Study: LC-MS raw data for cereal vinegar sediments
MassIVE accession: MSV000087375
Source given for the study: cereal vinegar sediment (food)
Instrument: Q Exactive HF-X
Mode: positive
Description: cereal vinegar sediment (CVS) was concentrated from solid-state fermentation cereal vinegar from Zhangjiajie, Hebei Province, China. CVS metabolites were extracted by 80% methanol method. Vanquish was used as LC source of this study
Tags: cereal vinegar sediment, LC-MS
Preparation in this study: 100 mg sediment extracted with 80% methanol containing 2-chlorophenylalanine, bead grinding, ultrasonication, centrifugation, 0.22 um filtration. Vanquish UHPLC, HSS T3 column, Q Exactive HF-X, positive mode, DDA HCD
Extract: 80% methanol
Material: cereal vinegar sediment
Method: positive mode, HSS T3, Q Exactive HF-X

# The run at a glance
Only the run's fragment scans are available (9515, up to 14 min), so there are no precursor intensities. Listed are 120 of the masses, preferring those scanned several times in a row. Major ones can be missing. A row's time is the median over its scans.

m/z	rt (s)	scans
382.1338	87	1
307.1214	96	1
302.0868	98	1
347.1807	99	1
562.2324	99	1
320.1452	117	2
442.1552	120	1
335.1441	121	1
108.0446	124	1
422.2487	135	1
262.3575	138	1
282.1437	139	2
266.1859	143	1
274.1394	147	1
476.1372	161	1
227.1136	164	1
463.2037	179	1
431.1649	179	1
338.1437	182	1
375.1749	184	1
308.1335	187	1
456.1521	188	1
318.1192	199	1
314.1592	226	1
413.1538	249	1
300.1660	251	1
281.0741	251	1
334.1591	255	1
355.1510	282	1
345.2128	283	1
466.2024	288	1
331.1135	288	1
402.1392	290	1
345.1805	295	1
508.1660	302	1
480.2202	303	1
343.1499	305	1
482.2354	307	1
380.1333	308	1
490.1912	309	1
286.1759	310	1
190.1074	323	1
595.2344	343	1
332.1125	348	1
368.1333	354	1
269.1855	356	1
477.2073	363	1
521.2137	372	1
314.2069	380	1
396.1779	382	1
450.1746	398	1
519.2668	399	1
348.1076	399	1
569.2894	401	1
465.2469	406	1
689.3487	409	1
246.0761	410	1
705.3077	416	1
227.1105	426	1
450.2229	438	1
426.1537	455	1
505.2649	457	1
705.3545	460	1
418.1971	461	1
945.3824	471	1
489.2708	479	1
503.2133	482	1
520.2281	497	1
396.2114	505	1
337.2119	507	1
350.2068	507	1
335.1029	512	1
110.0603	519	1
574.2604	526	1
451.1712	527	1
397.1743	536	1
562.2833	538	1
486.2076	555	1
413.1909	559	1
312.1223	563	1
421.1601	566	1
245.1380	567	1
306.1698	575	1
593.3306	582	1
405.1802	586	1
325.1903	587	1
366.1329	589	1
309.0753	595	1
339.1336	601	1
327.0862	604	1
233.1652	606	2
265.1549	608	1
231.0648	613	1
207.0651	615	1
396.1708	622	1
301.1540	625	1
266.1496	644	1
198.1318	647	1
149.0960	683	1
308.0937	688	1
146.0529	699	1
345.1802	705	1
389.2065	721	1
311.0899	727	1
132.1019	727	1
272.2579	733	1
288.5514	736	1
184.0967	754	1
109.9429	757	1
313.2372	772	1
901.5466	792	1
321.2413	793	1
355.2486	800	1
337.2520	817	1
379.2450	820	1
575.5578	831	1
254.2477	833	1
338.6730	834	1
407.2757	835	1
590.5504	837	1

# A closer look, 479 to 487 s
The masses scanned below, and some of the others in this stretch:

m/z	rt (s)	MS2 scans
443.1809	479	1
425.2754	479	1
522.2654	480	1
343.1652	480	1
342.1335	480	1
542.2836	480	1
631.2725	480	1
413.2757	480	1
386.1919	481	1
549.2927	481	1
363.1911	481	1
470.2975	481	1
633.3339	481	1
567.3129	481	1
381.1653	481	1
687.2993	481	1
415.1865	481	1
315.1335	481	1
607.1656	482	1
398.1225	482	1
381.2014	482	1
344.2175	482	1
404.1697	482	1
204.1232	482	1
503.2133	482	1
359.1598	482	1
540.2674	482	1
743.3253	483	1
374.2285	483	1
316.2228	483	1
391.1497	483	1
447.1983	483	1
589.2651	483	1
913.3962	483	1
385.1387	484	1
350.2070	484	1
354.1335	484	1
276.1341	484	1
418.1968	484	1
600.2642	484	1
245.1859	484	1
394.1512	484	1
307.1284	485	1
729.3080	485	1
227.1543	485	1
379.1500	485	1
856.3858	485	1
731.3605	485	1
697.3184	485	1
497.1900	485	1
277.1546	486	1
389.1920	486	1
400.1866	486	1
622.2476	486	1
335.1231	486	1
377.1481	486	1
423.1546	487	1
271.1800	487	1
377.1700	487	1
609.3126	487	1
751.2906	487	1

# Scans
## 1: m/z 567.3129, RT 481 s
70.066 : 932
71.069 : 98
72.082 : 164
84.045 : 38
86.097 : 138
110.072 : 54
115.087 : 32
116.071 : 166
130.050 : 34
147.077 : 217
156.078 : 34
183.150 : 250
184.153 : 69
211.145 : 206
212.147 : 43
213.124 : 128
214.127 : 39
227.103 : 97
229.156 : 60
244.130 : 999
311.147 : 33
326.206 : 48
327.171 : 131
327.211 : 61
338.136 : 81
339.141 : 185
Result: By mass alone: 147.077 C5H11N2O3+, 116.071 C5H10NO2+, 110.072 C5H8N3+, 86.097 C5H12N+, 72.082 C4H10N+, 70.066 C4H8N+. Formula candidates: C26H43N6O8+, score 0.15. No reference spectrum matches.

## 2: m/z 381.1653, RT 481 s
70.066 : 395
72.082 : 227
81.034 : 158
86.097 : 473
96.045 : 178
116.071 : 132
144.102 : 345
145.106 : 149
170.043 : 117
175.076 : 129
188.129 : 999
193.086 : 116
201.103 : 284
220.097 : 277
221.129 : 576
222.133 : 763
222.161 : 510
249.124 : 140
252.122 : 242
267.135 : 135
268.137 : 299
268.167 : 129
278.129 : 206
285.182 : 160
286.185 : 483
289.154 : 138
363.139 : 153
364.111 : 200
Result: Precursor loses C5H8O4 to 249.124, C6H12O6 to 201.103. By mass alone: 144.102 C7H14NO2+, 116.071 C5H10NO2+, 96.045 C5H6NO+, 86.097 C5H12N+, 81.034 C5H5O+, 72.082 C4H10N+, 70.066 C4H8N+. No formula scored well. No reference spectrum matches.

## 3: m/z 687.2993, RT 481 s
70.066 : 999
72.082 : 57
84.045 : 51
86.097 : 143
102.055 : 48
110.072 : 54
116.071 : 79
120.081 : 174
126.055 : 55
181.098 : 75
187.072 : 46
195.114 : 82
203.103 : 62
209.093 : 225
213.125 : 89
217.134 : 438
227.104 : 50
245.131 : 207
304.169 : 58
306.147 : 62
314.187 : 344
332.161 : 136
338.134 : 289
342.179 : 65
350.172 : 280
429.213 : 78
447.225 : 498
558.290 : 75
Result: By mass alone: 126.055 C6H8NO2+, 120.081 C8H10N+, 116.071 C5H10NO2+, 110.072 C5H8N3+, 86.097 C5H12N+, 84.045 C4H6NO+, 72.082 C4H10N+, 70.066 C4H8N+. No formula scored well. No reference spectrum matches.

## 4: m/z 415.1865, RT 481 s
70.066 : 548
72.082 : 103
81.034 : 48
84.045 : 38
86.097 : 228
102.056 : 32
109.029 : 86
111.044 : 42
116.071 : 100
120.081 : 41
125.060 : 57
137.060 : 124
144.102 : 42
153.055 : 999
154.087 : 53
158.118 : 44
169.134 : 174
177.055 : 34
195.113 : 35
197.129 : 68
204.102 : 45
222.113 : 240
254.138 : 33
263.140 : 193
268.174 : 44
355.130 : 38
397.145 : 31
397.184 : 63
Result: C22H27N2O6+; most likely C22H26N2O6 as [M+H]+. No structure assigned. (p = 0.82).
Annotated peaks:
  70.066 C4H8N+
  72.082 C4H10N+
  81.034 C5H5O+
  86.097 C5H12N+
  109.029 C6H5O2+
  111.044 C6H7O2+
  116.071 C5H10NO2+
  120.081 C8H10N+
  125.060 C7H9O2+
  137.060 C8H9O2+
  144.102 C7H14NO2+
  153.055 C8H9O3+
  154.087 C8H12NO2+
  158.118 C8H16NO2+
  169.134 C9H17N2O+
  197.129 C10H17N2O2+
  222.113 C12H16NO3+
  263.140 C14H19N2O3+

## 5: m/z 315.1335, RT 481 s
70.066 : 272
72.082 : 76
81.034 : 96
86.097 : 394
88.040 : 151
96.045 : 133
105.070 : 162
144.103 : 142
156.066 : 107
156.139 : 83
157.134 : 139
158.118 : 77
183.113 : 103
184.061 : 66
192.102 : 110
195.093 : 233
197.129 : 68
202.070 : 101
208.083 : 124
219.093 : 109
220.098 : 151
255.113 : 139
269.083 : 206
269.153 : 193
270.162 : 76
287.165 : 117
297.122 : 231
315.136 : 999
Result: Tentative composition C17H19N2O4+. (p = 0.81).
Annotated peaks:
  70.066 C4H8N+
  72.082 C4H10N+
  81.034 C5H5O+
  86.097 C5H12N+
  88.040 C3H6NO2+
  96.045 C5H6NO+
  105.070 C8H9+
  144.103 C7H14NO2+
  156.066 C7H10NO3+
  183.113 C9H15N2O2+
  184.061 C8H10NO4+
  192.102 C11H14NO2+
  195.093 C13H11N2+
  219.093 C15H11N2+
  220.098 C12H14NO3+
  269.083 C16H13O4+
  315.136 C17H19N2O4+ (precursor)

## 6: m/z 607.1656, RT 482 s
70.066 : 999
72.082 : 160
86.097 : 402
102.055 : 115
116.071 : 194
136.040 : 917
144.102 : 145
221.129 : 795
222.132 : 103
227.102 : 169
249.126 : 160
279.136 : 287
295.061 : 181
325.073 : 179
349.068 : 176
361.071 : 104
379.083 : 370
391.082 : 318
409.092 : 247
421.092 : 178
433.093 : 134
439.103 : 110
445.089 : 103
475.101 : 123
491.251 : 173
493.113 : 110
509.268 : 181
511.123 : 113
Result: By mass alone: 116.071 C5H10NO2+, 102.055 C4H8NO2+, 86.097 C5H12N+, 72.082 C4H10N+, 70.066 C4H8N+. No formula scored well. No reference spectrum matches.

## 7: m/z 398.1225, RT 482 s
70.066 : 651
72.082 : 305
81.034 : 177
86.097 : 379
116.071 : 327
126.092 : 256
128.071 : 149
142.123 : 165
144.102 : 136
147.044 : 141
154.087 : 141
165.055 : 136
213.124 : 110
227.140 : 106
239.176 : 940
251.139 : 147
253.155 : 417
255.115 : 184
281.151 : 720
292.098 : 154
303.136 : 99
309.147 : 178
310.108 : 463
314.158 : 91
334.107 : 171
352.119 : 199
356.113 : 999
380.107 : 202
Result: Tentative composition C21H20NO7+. (p = 0.72).
Annotated peaks:
  70.066 C4H8N+
  72.082 C4H10N+
  81.034 C5H5O+
  86.097 C5H12N+
  116.071 C5H10NO2+
  126.092 C7H12NO+
  128.071 C6H10NO2+
  147.044 C9H7O2+
  154.087 C8H12NO2+
  165.055 C9H9O3+
  292.098 C18H14NO3+
  310.108 C18H16NO4+
  334.107 C17H18O7+•
  352.119 C20H18NO5+
  356.113 C19H18NO6+

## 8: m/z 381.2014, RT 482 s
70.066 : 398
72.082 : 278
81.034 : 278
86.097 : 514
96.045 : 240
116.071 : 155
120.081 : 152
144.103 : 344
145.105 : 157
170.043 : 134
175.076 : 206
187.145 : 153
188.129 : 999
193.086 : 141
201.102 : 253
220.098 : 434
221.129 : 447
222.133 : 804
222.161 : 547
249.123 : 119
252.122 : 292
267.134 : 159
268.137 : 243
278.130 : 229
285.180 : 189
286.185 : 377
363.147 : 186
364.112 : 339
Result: By mass alone: 144.103 C7H14NO2+, 120.081 C8H10N+, 116.071 C5H10NO2+, 96.045 C5H6NO+, 86.097 C5H12N+, 81.034 C5H5O+, 72.082 C4H10N+, 70.066 C4H8N+. No formula scored well. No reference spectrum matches.

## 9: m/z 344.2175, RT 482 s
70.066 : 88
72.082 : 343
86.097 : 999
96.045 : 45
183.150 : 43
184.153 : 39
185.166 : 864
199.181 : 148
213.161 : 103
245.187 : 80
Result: C16H30N3O5+; most likely C16H29N3O5 as [M+H]+. No structure assigned. (p = 0.98).
Annotated peaks:
  70.066 C4H8N+
  72.082 C4H10N+
  86.097 C5H12N+
  96.045 C5H6NO+
  183.150 C10H19N2O+
  185.166 C10H21N2O+
  199.181 C11H23N2O+
  213.161 C11H21N2O2+
  245.187 C12H25N2O3+

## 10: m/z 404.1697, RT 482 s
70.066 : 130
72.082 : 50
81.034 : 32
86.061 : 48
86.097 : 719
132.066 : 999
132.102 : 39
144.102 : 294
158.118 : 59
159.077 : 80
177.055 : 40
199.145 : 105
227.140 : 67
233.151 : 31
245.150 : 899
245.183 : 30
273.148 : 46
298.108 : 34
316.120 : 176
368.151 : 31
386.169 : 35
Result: By mass alone: 159.077 C6H11N2O3+, 158.118 C8H16NO2+, 144.102 C7H14NO2+, 132.066 C5H10NO3+, 86.097 C5H12N+, 72.082 C4H10N+, 70.066 C4H8N+. No formula scored well. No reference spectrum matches.

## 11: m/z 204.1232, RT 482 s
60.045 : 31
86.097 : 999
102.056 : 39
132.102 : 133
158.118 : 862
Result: Composition C9H18NO4+; not identified further. (p = 1.00). Likely class: Carboxylic acids and derivatives.
Annotated peaks:
  86.097 C5H12N+
  132.102 C6H14NO2+
  158.118 C8H16NO2+

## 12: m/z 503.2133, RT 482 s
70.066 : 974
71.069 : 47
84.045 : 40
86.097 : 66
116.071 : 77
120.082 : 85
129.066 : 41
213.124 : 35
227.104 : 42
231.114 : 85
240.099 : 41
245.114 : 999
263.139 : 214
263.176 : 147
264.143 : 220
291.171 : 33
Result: C24H31N4O8+; most likely C24H30N4O8 as [M+H]+. No structure assigned. (p = 1.00).
Annotated peaks:
  70.066 C4H8N+
  84.045 C4H6NO+
  86.097 C5H12N+
  116.071 C5H10NO2+
  120.082 C8H10N+
  129.066 C5H9N2O2+
  227.104 C10H15N2O4+
  231.114 C13H15N2O2+
  240.099 C10H14N3O4+
  245.114 C10H17N2O5+
  263.139 C14H19N2O3+
  263.176 C15H23N2O2+

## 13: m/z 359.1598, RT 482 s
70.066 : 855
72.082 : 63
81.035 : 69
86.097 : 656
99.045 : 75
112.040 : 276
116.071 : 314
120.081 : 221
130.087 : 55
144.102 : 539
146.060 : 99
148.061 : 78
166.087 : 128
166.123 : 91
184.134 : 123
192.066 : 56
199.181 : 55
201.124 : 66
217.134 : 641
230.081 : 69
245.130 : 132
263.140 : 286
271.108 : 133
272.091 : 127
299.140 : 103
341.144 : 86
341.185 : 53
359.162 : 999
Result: Precursor loses C2H4O2 to 299.140. Formula candidates: C19H23N2O5+, score 0.88. If right, neutral C19H22N2O5, [M+H]+. Assuming C19H23N2O5+: fragments: 299.140 C17H19N2O3+, 263.140 C14H19N2O3+, 245.130 C14H17N2O2+, 230.081 C13H12NO3+, 217.134 C13H17N2O+, 201.124 C9H17N2O3+, 192.066 C10H10NO3+, 184.134 C10H18NO2+, 166.123 C10H16NO+, 166.087 C9H12NO2+, 148.061 C5H10NO4+, 146.060 C9H8NO+, 144.102 C7H14NO2+, 130.087 C6H12NO2+, 120.081 C8H10N+, 116.071 C5H10NO2+, 112.040 C5H6NO2+, 99.045 C5H7O2+, 86.097 C5H12N+, 81.035 C5H5O+, 72.082 C4H10N+, 70.066 C4H8N+. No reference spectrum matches.

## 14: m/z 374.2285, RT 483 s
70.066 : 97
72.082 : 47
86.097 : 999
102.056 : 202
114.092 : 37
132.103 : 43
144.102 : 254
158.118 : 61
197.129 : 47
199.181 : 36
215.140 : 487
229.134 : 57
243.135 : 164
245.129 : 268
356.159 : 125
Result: C17H32N3O6+; most likely C17H31N3O6 as [M+H]+. No structure assigned. (p = 1.00).
Annotated peaks:
  70.066 C4H8N+
  72.082 C4H10N+
  86.097 C5H12N+
  102.056 C4H8NO2+
  132.103 C6H14NO2+
  144.102 C7H14NO2+
  158.118 C8H16NO2+
  197.129 C10H17N2O2+
  215.140 C10H19N2O3+
  229.134 C14H17N2O+
  243.135 C11H19N2O4+
  245.129 C14H17N2O2+

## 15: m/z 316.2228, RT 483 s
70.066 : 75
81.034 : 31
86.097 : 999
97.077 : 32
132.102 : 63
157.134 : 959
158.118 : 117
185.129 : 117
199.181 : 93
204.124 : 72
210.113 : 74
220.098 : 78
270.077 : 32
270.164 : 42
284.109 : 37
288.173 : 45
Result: C15H30N3O4+; most likely C15H29N3O4 as [M+H]+. No structure assigned. (p = 0.95).
Annotated peaks:
  70.066 C4H8N+
  86.097 C5H12N+
  132.102 C6H14NO2+
  157.134 C8H17N2O+
  158.118 C8H16NO2+
  185.129 C9H17N2O2+
  199.181 C11H23N2O+
  204.124 C9H18NO4+
Ranked candidates for C15H29N3O4 [M+H]+:
  Ala-Ile-Ile, CCC(C)C(NC(=O)C(NC(=O)C(C)N)C(C)CC)C(=O)O: 0.08
  Ala-Ile-Leu, CCC(C)C(NC(=O)C(C)N)C(=O)NC(CC(C)C)C(=O)O: 0.06
  Ala-Leu-Ile, CCC(C)C(NC(=O)C(CC(C)C)NC(=O)C(C)N)C(=O)O: 0.05
  Ala-Leu-Leu, CC(C)CC(NC(=O)C(CC(C)C)NC(=O)C(C)N)C(=O)O: 0.03
  other: 0.78

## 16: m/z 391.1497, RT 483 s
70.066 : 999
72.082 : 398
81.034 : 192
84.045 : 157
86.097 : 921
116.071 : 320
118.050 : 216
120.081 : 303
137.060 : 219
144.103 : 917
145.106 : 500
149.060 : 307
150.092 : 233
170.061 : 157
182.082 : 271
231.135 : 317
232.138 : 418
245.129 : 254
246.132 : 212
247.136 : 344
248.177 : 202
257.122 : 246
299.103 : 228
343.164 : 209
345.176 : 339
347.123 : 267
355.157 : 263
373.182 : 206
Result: Formula candidates: C19H23N2O7+, score 0.76. If right, neutral C19H22N2O7, [M+H]+. Assuming C19H23N2O7+: fragments: 299.103 C16H15N2O4+, 245.129 C14H17N2O2+, 182.082 C9H12NO3+, 170.061 C11H8NO+, 150.092 C9H12NO+, 149.060 C9H9O2+, 144.103 C7H14NO2+, 137.060 C8H9O2+, 120.081 C8H10N+, 118.050 C4H8NO3+, 116.071 C5H10NO2+, 86.097 C5H12N+, 84.045 C4H6NO+, 81.034 C5H5O+, 72.082 C4H10N+, 70.066 C4H8N+. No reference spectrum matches.

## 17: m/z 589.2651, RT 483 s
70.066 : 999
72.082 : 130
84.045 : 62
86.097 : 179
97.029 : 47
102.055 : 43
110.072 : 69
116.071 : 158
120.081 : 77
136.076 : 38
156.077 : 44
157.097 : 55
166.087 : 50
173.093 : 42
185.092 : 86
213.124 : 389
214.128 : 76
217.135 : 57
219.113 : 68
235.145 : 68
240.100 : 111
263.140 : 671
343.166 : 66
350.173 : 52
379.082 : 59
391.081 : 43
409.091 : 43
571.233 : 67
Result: Tentative composition C27H42KN4O8+. Another ion of the same compound would help confirm this. (p = 0.56).
Annotated peaks:
  70.066 C4H8N+
  72.082 C4H10N+
  84.045 C4H6NO+
  86.097 C5H12N+
  97.029 C5H5O2+
  102.055 C4H8NO2+
  110.072 C5H8N3+
  116.071 C5H10NO2+
  120.081 C8H10N+
  156.077 C6H10N3O2+
  166.087 C9H12NO2+
  173.093 C7H13N2O3+
  185.092 C8H13N2O3+
  213.124 C10H17N2O3+
  217.135 C13H17N2O+
  235.145 C13H19N2O2+
  240.100 C10H14N3O4+
  263.140 C14H19N2O3+
  343.166 C19H23N2O4+
  350.173 C17H24N3O5+
  379.082 C16H20KO8+
  391.081 C17H20KO8+

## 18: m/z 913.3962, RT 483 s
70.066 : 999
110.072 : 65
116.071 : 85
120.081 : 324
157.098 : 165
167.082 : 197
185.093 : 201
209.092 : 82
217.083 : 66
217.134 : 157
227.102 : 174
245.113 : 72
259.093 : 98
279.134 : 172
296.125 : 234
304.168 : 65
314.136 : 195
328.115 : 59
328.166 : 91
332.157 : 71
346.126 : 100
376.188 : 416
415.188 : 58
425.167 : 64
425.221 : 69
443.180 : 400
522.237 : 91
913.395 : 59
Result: By mass alone: 167.082 C8H11N2O2+, 157.098 C7H13N2O2+, 120.081 C8H10N+, 116.071 C5H10NO2+, 110.072 C5H8N3+, 70.066 C4H8N+. No formula scored well. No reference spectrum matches.

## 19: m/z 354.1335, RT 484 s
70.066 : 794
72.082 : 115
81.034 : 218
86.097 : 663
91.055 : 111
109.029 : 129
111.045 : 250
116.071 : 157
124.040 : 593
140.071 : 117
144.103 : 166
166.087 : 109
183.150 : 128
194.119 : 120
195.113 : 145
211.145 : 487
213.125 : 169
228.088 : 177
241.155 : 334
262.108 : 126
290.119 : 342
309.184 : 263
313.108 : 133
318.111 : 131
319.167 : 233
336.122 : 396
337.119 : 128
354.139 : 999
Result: Precursor loses CH2O2 + H2O to 290.119. By mass alone: 144.103 C7H14NO2+, 140.071 C7H10NO2+, 124.040 C6H6NO2+, 116.071 C5H10NO2+, 111.045 C6H7O2+, 109.029 C6H5O2+, 91.055 C7H7+, 86.097 C5H12N+, 81.034 C5H5O+, 72.082 C4H10N+, 70.066 C4H8N+. No formula scored well. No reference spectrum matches.

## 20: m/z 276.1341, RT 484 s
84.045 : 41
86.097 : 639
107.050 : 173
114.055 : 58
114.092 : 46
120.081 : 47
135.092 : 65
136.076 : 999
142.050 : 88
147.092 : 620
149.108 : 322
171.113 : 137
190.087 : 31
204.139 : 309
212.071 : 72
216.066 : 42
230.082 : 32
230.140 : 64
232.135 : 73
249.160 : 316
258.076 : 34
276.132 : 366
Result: Tentative composition C14H18N3O3+. (p = 0.57). Likely class: Carboxylic acids and derivatives.
Annotated peaks:
  84.045 C4H6NO+
  86.097 C5H12N+
  107.050 C7H7O+
  114.055 C5H8NO2+
  114.092 C6H12NO+
  120.081 C8H10N+
  135.092 C8H11N2+
  136.076 C8H10NO+
  142.050 C6H8NO3+
  147.092 C9H11N2+
  149.108 C9H13N2+
  171.113 C8H15N2O2+
  204.139 C13H18NO+
  212.071 C13H10NO2+
  216.066 C12H10NO3+

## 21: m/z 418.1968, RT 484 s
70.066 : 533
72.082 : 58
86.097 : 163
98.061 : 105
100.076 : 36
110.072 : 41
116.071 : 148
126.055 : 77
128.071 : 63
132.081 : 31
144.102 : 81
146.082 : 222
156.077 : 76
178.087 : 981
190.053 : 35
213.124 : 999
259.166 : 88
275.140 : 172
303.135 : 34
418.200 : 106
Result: C21H28N3O6+; most likely C21H27N3O6 as [M+H]+. No structure assigned. (p = 1.00).
Annotated peaks:
  70.066 C4H8N+
  72.082 C4H10N+
  86.097 C5H12N+
  98.061 C5H8NO+
  110.072 C5H8N3+
  116.071 C5H10NO2+
  126.055 C6H8NO2+
  128.071 C6H10NO2+
  144.102 C7H14NO2+
  146.082 C6H12NO3+
  156.077 C6H10N3O2+
  178.087 C10H12NO2+
  213.124 C10H17N2O3+
  259.166 C12H23N2O4+
  275.140 C15H19N2O3+
  418.200 C21H28N3O6+ (precursor)

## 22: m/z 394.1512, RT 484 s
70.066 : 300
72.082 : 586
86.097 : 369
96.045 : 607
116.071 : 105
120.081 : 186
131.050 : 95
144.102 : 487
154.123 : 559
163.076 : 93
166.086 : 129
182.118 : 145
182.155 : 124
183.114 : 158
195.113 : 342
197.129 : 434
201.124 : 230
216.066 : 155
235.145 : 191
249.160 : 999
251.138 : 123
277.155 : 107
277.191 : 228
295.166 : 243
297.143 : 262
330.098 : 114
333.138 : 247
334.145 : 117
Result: By mass alone: 154.123 C9H16NO+, 144.102 C7H14NO2+, 120.081 C8H10N+, 116.071 C5H10NO2+, 96.045 C5H6NO+, 86.097 C5H12N+, 72.082 C4H10N+, 70.066 C4H8N+. No formula scored well. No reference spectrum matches.

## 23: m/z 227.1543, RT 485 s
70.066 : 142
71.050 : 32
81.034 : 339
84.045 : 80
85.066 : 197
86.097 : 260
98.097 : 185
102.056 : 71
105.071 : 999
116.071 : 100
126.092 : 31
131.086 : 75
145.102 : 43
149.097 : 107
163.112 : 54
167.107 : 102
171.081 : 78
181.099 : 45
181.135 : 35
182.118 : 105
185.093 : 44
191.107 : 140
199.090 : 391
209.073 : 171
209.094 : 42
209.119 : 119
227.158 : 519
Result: By mass alone: 131.086 C10H11+, 105.071 C8H9+, 98.097 C6H12N+, 86.097 C5H12N+, 70.066 C4H8N+. No formula scored well. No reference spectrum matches.

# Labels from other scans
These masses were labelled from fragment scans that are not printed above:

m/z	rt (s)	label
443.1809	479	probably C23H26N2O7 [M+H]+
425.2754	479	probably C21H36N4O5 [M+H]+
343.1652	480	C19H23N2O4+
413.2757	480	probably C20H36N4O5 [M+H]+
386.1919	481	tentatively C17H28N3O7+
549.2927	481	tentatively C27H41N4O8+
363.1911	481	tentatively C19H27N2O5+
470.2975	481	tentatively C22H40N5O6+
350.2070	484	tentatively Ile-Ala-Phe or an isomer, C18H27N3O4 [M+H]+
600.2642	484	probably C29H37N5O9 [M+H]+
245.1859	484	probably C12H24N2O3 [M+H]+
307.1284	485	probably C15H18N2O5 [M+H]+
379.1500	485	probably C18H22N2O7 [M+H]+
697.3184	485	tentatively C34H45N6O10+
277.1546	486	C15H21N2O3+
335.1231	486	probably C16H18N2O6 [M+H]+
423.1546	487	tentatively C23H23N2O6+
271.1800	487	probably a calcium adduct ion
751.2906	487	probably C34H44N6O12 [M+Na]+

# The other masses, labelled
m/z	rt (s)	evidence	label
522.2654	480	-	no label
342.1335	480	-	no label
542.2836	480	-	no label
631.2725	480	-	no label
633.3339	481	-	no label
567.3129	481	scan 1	no label
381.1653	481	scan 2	no label
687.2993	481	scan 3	no label
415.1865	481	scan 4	probably C22H26N2O6 [M+H]+
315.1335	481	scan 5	tentatively C17H19N2O4+
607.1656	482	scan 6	no label
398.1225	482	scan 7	tentatively C21H20NO7+
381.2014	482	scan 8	no label
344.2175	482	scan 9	probably C16H29N3O5 [M+H]+
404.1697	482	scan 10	no label
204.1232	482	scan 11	C9H18NO4+
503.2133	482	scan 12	probably C24H30N4O8 [M+H]+
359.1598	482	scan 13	no label
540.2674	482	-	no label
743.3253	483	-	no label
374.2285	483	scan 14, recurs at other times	probably C17H31N3O6 [M+H]+ (perhaps background, or a peak's tail)
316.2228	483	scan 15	probably C15H29N3O4 [M+H]+
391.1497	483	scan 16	no label
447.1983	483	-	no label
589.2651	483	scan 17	tentatively C27H42KN4O8+
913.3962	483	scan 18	no label
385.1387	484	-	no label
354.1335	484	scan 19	no label
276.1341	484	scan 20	tentatively C14H18N3O3+
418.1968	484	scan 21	probably C21H27N3O6 [M+H]+
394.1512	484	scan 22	no label
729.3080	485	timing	probably [M+H]+ of the molecule that gives 751.2906 (C34H44N6O12)
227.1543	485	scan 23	no label
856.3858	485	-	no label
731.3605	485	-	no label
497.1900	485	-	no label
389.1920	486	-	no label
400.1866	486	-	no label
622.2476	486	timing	probably [M+Na]+ of the molecule that gives 600.2642 (C29H37N5O9)
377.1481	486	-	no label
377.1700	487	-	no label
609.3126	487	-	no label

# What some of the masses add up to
- At 484 s, 2 masses probably come from one molecule, C29H37N5O9: 600.2642 [M+H]+ and 622.2476 [M+Na]+.
- At 487 s, 2 masses probably come from one molecule, C34H44N6O12: 751.2906 [M+Na]+ and 729.3080 [M+H]+.